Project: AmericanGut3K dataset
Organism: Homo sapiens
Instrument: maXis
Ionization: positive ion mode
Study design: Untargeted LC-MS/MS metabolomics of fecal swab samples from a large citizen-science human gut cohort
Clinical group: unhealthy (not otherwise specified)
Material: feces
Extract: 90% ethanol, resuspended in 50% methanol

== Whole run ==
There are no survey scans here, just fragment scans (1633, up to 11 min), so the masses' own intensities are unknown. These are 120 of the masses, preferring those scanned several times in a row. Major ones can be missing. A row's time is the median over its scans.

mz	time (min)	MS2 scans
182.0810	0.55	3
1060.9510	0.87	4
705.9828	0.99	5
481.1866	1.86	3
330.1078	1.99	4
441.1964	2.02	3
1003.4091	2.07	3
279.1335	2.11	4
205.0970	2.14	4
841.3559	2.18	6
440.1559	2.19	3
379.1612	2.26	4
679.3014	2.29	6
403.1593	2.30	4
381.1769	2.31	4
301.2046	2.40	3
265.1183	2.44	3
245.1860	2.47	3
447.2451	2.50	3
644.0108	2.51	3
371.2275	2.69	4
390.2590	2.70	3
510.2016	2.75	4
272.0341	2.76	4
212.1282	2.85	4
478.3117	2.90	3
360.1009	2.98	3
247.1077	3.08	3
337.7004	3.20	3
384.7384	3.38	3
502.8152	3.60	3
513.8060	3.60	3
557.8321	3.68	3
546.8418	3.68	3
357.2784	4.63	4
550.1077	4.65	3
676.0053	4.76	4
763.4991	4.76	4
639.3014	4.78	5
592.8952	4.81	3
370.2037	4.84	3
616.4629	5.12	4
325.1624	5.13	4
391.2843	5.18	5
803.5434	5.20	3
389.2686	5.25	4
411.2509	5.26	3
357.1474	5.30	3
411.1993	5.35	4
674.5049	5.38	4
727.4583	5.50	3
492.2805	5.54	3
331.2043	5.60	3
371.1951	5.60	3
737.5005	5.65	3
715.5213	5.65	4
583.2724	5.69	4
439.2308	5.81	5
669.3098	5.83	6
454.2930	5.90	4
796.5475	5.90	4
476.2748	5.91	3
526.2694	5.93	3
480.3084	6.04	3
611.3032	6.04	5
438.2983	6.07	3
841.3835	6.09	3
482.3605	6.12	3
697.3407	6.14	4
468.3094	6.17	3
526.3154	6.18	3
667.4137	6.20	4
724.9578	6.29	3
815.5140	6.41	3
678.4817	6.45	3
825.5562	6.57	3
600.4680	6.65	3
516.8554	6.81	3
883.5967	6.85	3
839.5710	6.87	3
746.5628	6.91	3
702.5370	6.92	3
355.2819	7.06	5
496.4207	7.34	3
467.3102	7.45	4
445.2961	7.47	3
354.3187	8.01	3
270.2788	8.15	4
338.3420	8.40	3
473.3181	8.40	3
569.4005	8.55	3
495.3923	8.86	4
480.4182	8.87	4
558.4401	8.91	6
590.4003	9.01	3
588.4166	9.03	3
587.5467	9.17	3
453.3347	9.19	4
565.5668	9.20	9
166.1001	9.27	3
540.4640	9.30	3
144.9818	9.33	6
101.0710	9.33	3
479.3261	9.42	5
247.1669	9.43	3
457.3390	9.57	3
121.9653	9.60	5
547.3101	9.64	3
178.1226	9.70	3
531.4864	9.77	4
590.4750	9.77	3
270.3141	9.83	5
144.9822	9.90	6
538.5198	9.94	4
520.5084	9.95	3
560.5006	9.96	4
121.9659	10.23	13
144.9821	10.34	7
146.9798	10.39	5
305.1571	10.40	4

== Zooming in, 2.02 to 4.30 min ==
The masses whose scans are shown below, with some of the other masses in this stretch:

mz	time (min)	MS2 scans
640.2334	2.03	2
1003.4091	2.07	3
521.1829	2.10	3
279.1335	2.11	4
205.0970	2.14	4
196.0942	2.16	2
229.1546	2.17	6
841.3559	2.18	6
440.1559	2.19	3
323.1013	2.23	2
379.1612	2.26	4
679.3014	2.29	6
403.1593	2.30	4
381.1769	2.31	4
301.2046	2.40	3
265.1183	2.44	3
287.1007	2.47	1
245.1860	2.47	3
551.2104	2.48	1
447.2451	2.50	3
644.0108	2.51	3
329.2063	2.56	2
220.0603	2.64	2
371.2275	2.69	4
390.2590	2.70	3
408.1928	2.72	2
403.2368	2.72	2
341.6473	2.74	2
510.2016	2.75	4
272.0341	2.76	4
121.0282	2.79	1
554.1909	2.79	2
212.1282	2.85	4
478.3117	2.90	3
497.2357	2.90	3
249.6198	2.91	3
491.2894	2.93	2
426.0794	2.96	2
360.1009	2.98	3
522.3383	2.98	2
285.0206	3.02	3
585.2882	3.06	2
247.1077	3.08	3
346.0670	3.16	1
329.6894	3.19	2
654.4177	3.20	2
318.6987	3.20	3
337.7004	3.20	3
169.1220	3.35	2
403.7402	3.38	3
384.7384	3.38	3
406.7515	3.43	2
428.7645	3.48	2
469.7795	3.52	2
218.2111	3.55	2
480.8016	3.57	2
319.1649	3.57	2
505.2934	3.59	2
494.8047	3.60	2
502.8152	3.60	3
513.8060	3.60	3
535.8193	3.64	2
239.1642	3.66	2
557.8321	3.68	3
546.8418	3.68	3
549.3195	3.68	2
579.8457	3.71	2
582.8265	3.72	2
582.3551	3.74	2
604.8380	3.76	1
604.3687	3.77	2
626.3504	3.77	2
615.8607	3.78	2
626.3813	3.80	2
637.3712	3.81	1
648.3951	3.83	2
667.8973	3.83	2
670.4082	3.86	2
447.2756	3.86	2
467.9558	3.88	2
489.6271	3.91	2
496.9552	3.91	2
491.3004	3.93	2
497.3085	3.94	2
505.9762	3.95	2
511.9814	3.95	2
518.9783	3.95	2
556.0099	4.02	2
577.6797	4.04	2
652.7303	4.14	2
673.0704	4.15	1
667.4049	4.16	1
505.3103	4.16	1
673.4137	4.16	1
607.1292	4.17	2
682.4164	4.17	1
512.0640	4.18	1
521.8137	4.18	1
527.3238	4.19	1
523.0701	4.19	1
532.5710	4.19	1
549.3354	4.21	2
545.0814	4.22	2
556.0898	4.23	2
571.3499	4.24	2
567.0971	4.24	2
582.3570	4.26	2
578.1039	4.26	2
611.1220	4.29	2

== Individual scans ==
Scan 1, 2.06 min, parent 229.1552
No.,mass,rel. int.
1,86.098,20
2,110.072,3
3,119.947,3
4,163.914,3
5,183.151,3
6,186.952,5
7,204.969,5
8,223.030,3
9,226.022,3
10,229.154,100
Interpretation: Composition C11H21N2O3+; not identified further. This scan alone may not settle the call.

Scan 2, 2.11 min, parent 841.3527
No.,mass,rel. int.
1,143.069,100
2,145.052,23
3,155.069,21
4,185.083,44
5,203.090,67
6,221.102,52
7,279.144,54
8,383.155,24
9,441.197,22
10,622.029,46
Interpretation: Likely formula C33H60O24 ([M+H]+, ion C33H61O24+).
Peaks: 441.197: C18H33O12+ | 279.144: C12H23O7+ | 221.102: C9H17O6+ | 203.090: C9H15O5+ | 155.069: C8H11O3+ | 143.069: C7H11O3+

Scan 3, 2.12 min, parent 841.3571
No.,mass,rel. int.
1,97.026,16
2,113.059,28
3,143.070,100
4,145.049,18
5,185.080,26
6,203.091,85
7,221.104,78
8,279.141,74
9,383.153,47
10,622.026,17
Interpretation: Likely formula C33H60O24 ([M+H]+, ion C33H61O24+).
Peaks: 383.153: C15H27O11+ | 203.091: C9H15O5+ | 185.080: C9H13O4+ | 145.049: C6H9O4+ | 143.070: C7H11O3+ | 113.059: C6H9O2+

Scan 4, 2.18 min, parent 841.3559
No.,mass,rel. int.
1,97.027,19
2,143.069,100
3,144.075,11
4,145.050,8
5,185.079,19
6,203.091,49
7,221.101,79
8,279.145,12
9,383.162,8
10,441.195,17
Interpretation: Likely formula C33H60O24 ([M+H]+, ion C33H61O24+). This scan alone may not settle the call.
Peaks: 441.195: C18H33O12+ | 383.162: C26H23O3+ | 221.101: C9H17O6+ | 203.091: C9H15O5+ | 145.050: C6H9O4+ | 143.069: C7H11O3+ | 97.027: C5H5O2+

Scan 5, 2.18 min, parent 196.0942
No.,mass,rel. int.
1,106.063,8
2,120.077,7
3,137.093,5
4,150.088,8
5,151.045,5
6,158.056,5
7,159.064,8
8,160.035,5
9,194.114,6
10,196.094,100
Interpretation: Likely formula C8H15NO3 ([M+Na]+, ion C8H15NNaO3+).
Peaks: 196.094: C8H15NNaO3+ precursor | 150.088: C7H13NNaO+ (loss of CH2O2) | 137.093: C7H14NaO+ (loss of CHNO2) | 120.077: C6H11NNa+ (loss of C2H4O3) | 106.063: C5H9NNa+ (loss of C3H6O3)
Structure candidates for C8H15NO3 [M+Na]+, most likely first: N-acetyl-l-leucine, CC(=O)NC(CC(C)C)C(=O)O, p=0.23 | 6-Acetamidohexanoic acid, CC(=O)NCCCCCC(=O)O, p=0.07 | Isovalerylsarcosine, CC(C)CC(=O)N(C)CC(=O)O, p=0.03 | other, p=0.67

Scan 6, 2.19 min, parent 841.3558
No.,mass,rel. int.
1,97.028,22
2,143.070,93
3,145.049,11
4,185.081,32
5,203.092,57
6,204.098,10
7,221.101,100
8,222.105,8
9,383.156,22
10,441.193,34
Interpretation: Best ion formula, uncertain: C33H61O24+. This scan alone may not settle the call.
Peaks: 441.193: C18H33O12+ | 221.101: C9H17O6+ | 185.081: C9H13O4+ | 145.049: C6H9O4+ | 143.070: C7H11O3+ | 97.028: C5H5O2+

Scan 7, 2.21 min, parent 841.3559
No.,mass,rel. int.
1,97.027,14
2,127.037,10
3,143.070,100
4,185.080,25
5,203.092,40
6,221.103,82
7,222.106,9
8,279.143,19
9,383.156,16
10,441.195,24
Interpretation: Likely formula C33H60O24 ([M+H]+, ion C33H61O24+). This scan alone may not settle the call.
Peaks: 441.195: C18H33O12+ | 279.143: C12H23O7+ | 185.080: C9H13O4+ | 143.070: C7H11O3+ | 97.027: C5H5O2+

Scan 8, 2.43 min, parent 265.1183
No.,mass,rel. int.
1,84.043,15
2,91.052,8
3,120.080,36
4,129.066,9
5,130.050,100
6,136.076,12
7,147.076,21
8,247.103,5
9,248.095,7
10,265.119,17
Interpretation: Tentative: Phenylacetylglutamine (C13H16N2O4, [M+H]+), N=C(O)CCC(N=C(O)Cc1ccccc1)C(=O)O, or a close isomer.
Peaks: 265.119: C13H17N2O4+ precursor | 147.076: C5H11N2O3+ | 136.076: C8H10NO+ | 130.050: C5H8NO3+ | 129.066: C5H9N2O2+ | 84.043: C4H6NO+

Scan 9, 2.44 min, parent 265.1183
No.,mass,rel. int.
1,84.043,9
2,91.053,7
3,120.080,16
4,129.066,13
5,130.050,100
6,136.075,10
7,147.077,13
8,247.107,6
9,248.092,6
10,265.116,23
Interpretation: Neutral formula C13H16N2O4 ([M+H]+); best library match Phenylacetylglutamine, SMILES N=C(O)CCC(N=C(O)Cc1ccccc1)C(=O)O.
Peaks: 265.116: C13H17N2O4+ precursor | 247.107: C13H15N2O3+ (loss of H2O) | 136.075: C8H10NO+ | 130.050: C5H8NO3+ | 129.066: C5H9N2O2+ | 91.053: C7H7+ benzyl/tropylium | 84.043: C4H6NO+

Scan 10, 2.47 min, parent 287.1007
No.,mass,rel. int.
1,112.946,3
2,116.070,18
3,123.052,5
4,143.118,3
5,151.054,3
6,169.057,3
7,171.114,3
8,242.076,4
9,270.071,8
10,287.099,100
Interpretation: Comes out with scan 9, and together they fit one molecule, C13H16N2O4, as [M+H]+ there and [M+Na]+ here. So this ion is probably C13H16N2NaO4+.
Peaks: 287.099: C13H16N2NaO4+ precursor | 270.071: C13H13NNaO4+ (loss of NH3) | 169.057: C5H10N2NaO3+ | 151.054: C12H7+ | 123.052: C4H8N2NaO+ | 116.070: C5H10NO2+
Structure candidates for C13H16N2O4 [M+Na]+, most likely first: Phenylacetylglutamine, NC(=O)CCC(NC(=O)Cc1ccccc1)C(=O)O, p=0.10 | other, p=0.90

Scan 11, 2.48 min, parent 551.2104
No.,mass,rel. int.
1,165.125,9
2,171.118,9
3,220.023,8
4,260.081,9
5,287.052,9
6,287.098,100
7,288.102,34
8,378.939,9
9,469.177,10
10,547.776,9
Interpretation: Elutes with scan 9, and the two masses fit one molecule, C13H16N2O4, as [M+H]+ there and [2M+Na]+ here. That would make the ion C26H32N4NaO8+.
Peaks: 260.081: C16H10N3O+ | 220.023: C10H6NO5+ | 165.125: C9H18NaO+

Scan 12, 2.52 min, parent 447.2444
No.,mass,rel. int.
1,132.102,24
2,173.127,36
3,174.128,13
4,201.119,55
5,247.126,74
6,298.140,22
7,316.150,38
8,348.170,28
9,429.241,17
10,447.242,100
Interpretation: By mass alone: 132.102 C6H14NO2+.

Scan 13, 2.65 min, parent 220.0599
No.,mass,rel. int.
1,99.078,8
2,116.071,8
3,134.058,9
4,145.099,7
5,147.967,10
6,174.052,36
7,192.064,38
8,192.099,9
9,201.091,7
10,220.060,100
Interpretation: Precursor loses CO to 192.064, C3H2O3 to 134.058.

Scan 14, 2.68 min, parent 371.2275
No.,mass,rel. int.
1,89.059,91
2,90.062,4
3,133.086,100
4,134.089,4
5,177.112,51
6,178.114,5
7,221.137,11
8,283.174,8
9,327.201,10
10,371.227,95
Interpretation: Composition C16H35O9+; not identified further.
Peaks: 371.227: C16H35O9+ precursor | 327.201: C14H31O8+ (loss of C2H4O) | 283.174: C12H27O7+ (loss of C4H8O2) | 89.059: C4H9O2+

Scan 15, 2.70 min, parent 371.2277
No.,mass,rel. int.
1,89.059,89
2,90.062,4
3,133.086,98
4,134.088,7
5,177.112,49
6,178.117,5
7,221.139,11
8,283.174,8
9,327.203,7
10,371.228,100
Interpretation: Composition C16H35O9+; not identified further.
Peaks: 371.228: C16H35O9+ precursor | 283.174: C12H27O7+ (loss of C4H8O2) | 89.059: C4H9O2+

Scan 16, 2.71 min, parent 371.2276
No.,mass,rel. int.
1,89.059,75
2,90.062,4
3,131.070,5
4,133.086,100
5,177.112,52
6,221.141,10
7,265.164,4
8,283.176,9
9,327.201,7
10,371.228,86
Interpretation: Composition C16H35O9+; not identified further.
Peaks: 371.228: C16H35O9+ precursor | 327.201: C14H31O8+ (loss of C2H4O) | 265.164: C12H25O6+ | 131.070: C6H11O3+ | 89.059: C4H9O2+

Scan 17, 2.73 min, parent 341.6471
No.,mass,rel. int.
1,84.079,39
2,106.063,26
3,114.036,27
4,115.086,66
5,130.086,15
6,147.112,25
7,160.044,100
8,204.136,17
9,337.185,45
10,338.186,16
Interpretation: By mass alone: 130.086 C6H12NO2+, 115.086 C5H11N2O+.

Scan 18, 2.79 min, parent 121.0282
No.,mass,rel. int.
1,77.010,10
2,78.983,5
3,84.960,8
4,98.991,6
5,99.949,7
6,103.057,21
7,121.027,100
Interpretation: Best ion formula, uncertain: C7H5O2+. Possibly formed in the source.

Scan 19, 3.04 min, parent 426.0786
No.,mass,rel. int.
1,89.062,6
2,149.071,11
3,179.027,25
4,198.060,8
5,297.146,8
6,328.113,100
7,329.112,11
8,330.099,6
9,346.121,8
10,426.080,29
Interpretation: Best ion formula, uncertain: C17H20N3O6S2+.

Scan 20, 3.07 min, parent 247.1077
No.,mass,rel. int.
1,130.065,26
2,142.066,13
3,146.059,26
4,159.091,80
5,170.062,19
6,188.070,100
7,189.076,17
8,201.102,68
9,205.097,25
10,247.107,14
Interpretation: Neutral formula C13H14N2O3 ([M+H]+); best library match N-Acetyltryptophan, SMILES c1(CC(NC(C)=O)C(=O)O)c[nH]c2ccccc12. Regioisomers cannot be ruled out by MS2.
Peaks: 247.107: C13H15N2O3+ precursor | 205.097: C11H13N2O2+ (loss of C2H2O) | 201.102: C12H13N2O+ (loss of CH2O2) | 188.070: C11H10NO2+ (loss of C2H5NO) | 159.091: C10H11N2+ tryptophan immonium | 146.059: C9H8NO+ | 130.065: C9H8N+ indolylmethyl (quinolinium)

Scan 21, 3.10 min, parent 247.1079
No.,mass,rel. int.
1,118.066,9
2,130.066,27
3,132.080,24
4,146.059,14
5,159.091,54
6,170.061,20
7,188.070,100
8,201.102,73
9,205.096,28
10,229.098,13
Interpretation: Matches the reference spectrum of N-Acetyltryptophan. Formula C13H14N2O3, ion [M+H]+, structure CC(=O)NC(Cc1c[nH]c2ccccc12)C(=O)O.
Peaks: 205.096: C11H13N2O2+ (loss of C2H2O) | 201.102: C12H13N2O+ (loss of CH2O2) | 188.070: C11H10NO2+ (loss of C2H5NO) | 159.091: C10H11N2+ tryptophan immonium | 146.059: C9H8NO+ | 132.080: C9H10N+

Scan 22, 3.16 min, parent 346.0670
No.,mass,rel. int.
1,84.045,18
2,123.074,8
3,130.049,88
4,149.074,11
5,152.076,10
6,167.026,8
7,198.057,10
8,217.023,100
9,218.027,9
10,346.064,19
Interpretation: Precursor loses C5H7NO3 to 217.023. By mass alone: 130.049 C5H8NO3+, 84.045 C4H6NO+. Commonly read as 84.045 (glutamate or glutamine fragment), though other structures fit.

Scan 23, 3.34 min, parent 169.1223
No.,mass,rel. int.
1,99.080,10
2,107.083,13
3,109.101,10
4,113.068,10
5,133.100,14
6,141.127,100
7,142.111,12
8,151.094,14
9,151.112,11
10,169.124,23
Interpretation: Composition C10H17O2+; not identified further. This scan alone may not settle the call.
Peaks: 169.124: C10H17O2+ precursor | 151.112: C10H15O+ (loss of H2O) | 141.127: C9H17O+ (loss of CO) | 109.101: C8H13+ (loss of C2H4O2) | 99.080: C6H11O+ (loss of C4H6O)
Structure candidates for C10H18O3 [M+H-H2O]+, most likely first: 5-Oxodecanoic acid, CCCCCC(=O)CCCC(=O)O, p=0.12 | other, p=0.88

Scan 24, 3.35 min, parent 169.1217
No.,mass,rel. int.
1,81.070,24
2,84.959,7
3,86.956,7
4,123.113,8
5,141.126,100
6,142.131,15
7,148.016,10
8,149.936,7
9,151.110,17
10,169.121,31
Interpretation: Composition C10H17O2+; not identified further.
Peaks: 169.121: C10H17O2+ precursor | 141.126: C9H17O+ (loss of CO) | 81.070: C6H9+ (loss of C4H8O2)
Structure candidates for C10H18O3 [M+H-H2O]+, most likely first: 5-Oxodecanoic acid, CCCCCC(=O)CCCC(=O)O, p=0.13 | other, p=0.87

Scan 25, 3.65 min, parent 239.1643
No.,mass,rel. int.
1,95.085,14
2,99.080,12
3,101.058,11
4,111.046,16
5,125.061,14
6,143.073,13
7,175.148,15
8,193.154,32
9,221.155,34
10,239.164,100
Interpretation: Composition C14H23O3+; not identified further.

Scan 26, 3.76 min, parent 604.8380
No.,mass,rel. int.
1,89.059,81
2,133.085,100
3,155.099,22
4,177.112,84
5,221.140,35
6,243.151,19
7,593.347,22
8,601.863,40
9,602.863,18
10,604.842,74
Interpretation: By mass alone: 89.059 C4H9O2+. Commonly read as 89.059 (polyethylene glycol unit), though other structures fit.

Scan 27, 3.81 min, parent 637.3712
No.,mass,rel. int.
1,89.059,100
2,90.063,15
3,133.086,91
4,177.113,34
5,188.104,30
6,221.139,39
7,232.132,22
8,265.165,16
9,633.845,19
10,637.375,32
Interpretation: By mass alone: 89.059 C4H9O2+. Commonly read as 89.059 (polyethylene glycol unit), though other structures fit.

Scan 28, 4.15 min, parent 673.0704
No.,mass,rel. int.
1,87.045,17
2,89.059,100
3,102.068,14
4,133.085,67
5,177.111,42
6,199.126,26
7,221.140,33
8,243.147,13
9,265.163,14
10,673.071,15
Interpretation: Not annotated.

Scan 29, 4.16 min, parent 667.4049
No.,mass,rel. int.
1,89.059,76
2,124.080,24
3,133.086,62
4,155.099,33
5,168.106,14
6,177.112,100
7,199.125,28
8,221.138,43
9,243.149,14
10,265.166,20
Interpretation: Best ion formula, uncertain: C36H59O11+. Another ion of the same compound would help confirm this.
Peaks: 89.059: C4H9O2+

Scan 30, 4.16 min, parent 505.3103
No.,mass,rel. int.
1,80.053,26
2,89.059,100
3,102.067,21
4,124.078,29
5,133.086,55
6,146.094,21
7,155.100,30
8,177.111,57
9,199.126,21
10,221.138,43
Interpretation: By mass alone: 89.059 C4H9O2+. Commonly read as 89.059 (polyethylene glycol unit), though other structures fit.

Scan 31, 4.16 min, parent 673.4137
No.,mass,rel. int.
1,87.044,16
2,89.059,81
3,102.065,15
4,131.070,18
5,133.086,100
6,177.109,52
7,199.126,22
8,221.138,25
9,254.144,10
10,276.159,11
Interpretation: By mass alone: 131.070 C6H11O3+, 102.065 C3H8N3O+, 89.059 C4H9O2+, 87.044 C4H7O2+. Commonly read as 89.059 (polyethylene glycol unit), though other structures fit.

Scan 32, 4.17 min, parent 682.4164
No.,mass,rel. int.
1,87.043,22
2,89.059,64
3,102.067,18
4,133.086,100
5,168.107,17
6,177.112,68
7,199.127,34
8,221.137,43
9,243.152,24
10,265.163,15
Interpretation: By mass alone: 89.059 C4H9O2+, 87.043 C4H7O2+. Commonly read as 89.059 (polyethylene glycol unit), though other structures fit.

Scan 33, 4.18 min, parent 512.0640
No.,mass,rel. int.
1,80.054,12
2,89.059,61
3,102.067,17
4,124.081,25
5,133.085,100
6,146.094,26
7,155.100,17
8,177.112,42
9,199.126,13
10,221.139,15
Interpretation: By mass alone: 89.059 C4H9O2+. Commonly read as 89.059 (polyethylene glycol unit), though other structures fit.

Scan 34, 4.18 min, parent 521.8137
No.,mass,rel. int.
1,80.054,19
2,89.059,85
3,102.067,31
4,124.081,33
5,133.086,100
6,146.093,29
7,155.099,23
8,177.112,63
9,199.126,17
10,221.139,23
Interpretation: By mass alone: 89.059 C4H9O2+. Commonly read as 89.059 (polyethylene glycol unit), though other structures fit.

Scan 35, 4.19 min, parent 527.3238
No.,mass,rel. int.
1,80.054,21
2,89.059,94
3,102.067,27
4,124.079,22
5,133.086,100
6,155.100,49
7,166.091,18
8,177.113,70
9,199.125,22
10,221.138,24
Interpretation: By mass alone: 89.059 C4H9O2+. Commonly read as 89.059 (polyethylene glycol unit), though other structures fit.

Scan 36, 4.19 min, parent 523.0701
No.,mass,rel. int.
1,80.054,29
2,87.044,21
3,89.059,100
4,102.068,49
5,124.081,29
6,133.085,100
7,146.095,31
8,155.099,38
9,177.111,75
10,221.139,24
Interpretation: By mass alone: 89.059 C4H9O2+, 87.044 C4H7O2+. Commonly read as 89.059 (polyethylene glycol unit), though other structures fit.

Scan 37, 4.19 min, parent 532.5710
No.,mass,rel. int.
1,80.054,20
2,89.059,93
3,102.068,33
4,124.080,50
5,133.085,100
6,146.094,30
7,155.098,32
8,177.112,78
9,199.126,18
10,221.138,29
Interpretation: By mass alone: 89.059 C4H9O2+. Commonly read as 89.059 (polyethylene glycol unit), though other structures fit.

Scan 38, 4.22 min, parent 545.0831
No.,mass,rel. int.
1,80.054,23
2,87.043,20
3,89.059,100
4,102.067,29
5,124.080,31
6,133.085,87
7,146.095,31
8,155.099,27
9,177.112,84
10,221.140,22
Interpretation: By mass alone: 89.059 C4H9O2+, 87.043 C4H7O2+. Commonly read as 89.059 (polyethylene glycol unit), though other structures fit.

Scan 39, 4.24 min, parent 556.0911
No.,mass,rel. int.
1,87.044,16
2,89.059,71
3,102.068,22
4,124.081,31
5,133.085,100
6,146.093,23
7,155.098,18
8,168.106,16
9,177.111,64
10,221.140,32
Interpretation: By mass alone: 89.059 C4H9O2+, 87.044 C4H7O2+. Commonly read as 89.059 (polyethylene glycol unit), though other structures fit.

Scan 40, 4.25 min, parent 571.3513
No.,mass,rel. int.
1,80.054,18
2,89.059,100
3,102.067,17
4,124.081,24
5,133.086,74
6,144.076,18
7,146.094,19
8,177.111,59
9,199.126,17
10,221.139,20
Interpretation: By mass alone: 89.059 C4H9O2+. Commonly read as 89.059 (polyethylene glycol unit), though other structures fit.

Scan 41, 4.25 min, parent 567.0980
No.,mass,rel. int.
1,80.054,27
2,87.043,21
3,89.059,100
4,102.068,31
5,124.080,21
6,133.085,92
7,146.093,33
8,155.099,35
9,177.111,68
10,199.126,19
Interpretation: By mass alone: 89.059 C4H9O2+, 87.043 C4H7O2+. Commonly read as 89.059 (polyethylene glycol unit), though other structures fit.

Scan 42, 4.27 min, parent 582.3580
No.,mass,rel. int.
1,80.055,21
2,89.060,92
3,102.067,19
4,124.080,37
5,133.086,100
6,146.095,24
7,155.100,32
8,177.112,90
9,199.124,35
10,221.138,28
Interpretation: By mass alone: 146.095 C10H12N+, 89.060 C4H9O2+. Commonly read as 89.060 (polyethylene glycol unit), though other structures fit.

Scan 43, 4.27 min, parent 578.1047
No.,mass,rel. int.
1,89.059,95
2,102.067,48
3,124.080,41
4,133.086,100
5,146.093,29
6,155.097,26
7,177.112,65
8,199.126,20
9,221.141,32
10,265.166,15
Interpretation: By mass alone: 89.059 C4H9O2+. Commonly read as 89.059 (polyethylene glycol unit), though other structures fit.

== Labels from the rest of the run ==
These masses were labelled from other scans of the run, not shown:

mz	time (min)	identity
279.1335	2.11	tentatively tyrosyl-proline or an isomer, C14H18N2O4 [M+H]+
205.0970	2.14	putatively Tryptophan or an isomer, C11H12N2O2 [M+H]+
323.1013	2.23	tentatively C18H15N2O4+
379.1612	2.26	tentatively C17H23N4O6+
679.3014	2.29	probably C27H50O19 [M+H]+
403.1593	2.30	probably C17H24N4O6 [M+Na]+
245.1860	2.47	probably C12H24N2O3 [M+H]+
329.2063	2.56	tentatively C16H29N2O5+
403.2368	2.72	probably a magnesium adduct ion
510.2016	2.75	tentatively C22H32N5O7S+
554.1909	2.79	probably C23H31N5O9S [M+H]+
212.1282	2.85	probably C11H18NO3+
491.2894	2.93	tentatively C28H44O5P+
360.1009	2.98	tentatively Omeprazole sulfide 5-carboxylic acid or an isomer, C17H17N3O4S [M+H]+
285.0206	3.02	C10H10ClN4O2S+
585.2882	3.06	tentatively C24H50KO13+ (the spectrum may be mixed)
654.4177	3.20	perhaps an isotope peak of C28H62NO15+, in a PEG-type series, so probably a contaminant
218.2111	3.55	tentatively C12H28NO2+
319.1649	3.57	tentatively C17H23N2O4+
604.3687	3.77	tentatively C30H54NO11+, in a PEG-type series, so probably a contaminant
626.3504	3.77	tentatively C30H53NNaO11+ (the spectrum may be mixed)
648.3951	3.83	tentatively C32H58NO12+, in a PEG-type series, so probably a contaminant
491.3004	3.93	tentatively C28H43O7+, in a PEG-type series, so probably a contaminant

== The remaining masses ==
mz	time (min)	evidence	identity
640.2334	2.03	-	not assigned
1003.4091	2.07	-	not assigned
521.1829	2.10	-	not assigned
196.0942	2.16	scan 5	probably C8H15NO3 [M+Na]+
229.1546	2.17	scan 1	probably C11H21N2O3+
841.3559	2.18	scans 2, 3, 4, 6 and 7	probably C33H60O24 [M+H]+
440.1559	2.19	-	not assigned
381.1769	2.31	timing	probably [M+H]+ of the molecule that gives 403.1593 (C17H24N4O6)
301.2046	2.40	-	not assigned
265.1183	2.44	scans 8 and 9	putatively Phenylacetylglutamine, C13H16N2O4 [M+H]+
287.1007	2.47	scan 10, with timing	probably [M+Na]+ of the molecule that gives 265.1183 (putatively Phenylacetylglutamine)
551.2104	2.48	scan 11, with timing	probably [2M+Na]+ of the molecule that gives 265.1183 (putatively Phenylacetylglutamine)
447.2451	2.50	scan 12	not assigned
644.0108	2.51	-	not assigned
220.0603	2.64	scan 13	not assigned
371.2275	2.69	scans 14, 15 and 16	C16H35O9+
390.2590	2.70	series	likely an ethoxylated polymer, in a series with steps of C2H4O
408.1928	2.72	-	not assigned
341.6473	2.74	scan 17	not assigned
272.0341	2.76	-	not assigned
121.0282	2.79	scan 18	tentatively C7H5O2+
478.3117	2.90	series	likely an ethoxylated polymer, in a series with steps of C2H4O
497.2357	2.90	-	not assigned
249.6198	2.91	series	likely an ethoxylated polymer, in a series with steps of C2H4O
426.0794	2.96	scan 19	tentatively C17H20N3O6S2+
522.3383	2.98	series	likely an ethoxylated polymer, in a series with steps of C2H4O
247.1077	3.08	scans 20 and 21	putatively N-Acetyltryptophan, C13H14N2O3 [M+H]+
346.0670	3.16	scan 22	not assigned
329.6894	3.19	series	likely an ethoxylated polymer, in a series with steps of C2H4O
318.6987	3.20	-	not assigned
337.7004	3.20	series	likely an ethoxylated polymer, in a series with steps of C2H4O
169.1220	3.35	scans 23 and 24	probably C10H17O2+
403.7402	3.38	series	likely an ethoxylated polymer, in a series with steps of C2H4O
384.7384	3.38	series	likely an ethoxylated polymer, in a series with steps of C2H4O
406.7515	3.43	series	likely an ethoxylated polymer, in a series with steps of C2H4O
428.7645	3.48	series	likely an ethoxylated polymer, in a series with steps of C2H4O
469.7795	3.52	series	likely an ethoxylated polymer, in a series with steps of C2H4O
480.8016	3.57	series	likely an ethoxylated polymer, in a series with steps of C2H4O
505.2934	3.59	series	likely an ethoxylated polymer, in a series with steps of C2H4O
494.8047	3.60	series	likely an ethoxylated polymer, in a series with steps of C2H4O
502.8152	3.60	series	likely an ethoxylated polymer, in a series with steps of C2H4O
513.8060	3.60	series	likely an ethoxylated polymer, in a series with steps of C2H4O
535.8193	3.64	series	likely an ethoxylated polymer, in a series with steps of C2H4O
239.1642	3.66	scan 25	probably C14H23O3+
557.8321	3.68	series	likely an ethoxylated polymer, in a series with steps of C2H4O
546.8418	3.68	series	likely an ethoxylated polymer, in a series with steps of C2H4O
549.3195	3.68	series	likely an ethoxylated polymer, in a series with steps of C2H4O
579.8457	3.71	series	likely an ethoxylated polymer, in a series with steps of C2H4O
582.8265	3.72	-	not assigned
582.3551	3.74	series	likely an ethoxylated polymer, in a series with steps of C2H4O
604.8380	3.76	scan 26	not assigned
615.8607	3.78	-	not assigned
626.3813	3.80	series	likely an ethoxylated polymer, in a series with steps of C2H4O
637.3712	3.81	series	likely an ethoxylated polymer, in a series with steps of C2H4O
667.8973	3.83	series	likely an ethoxylated polymer, in a series with steps of C2H4O
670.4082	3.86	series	likely an ethoxylated polymer, in a series with steps of C2H4O
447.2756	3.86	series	likely an ethoxylated polymer, in a series with steps of C2H4O
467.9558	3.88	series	likely an ethoxylated polymer, in a series with steps of C2H4O
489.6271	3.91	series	likely an ethoxylated polymer, in a series with steps of C2H4O
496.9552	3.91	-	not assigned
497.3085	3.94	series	likely an ethoxylated polymer, in a series with steps of C2H4O
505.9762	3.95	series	likely an ethoxylated polymer, in a series with steps of C2H4O
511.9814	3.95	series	likely an ethoxylated polymer, in a series with steps of C2H4O
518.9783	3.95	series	likely an ethoxylated polymer, in a series with steps of C2H4O
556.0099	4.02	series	likely an ethoxylated polymer, in a series with steps of C2H4O
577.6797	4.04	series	likely an ethoxylated polymer, in a series with steps of C2H4O
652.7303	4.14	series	likely an ethoxylated polymer, in a series with steps of C2H4O
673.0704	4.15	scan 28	not assigned
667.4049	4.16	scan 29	tentatively C36H59O11+
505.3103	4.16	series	likely an ethoxylated polymer, in a series with steps of C2H4O
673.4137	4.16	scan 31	not assigned
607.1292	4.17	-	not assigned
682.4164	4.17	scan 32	not assigned
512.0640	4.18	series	likely an ethoxylated polymer, in a series with steps of C2H4O
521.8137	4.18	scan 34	not assigned
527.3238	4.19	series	likely an ethoxylated polymer, in a series with steps of C2H4O
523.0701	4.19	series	likely an ethoxylated polymer, in a series with steps of C2H4O
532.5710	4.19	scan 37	not assigned
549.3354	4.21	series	likely an ethoxylated polymer, in a series with steps of C2H4O
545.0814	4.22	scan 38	not assigned
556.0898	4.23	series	likely an ethoxylated polymer, in a series with steps of C2H4O
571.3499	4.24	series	likely an ethoxylated polymer, in a series with steps of C2H4O
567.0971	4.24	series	likely an ethoxylated polymer, in a series with steps of C2H4O
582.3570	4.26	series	likely an ethoxylated polymer, in a series with steps of C2H4O
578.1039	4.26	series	likely an ethoxylated polymer, in a series with steps of C2H4O
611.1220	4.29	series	likely an ethoxylated polymer, in a series with steps of C2H4O

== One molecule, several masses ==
- At 2.30 min, 2 masses probably come from one molecule, C17H24N4O6: 403.1593 [M+Na]+ and 381.1769 [M+H]+.
- At 2.44 min, 3 masses probably come from one molecule, putatively Phenylacetylglutamine (C13H16N2O4): 265.1183 [M+H]+, 287.1007 [M+Na]+ and 551.2104 [2M+Na]+.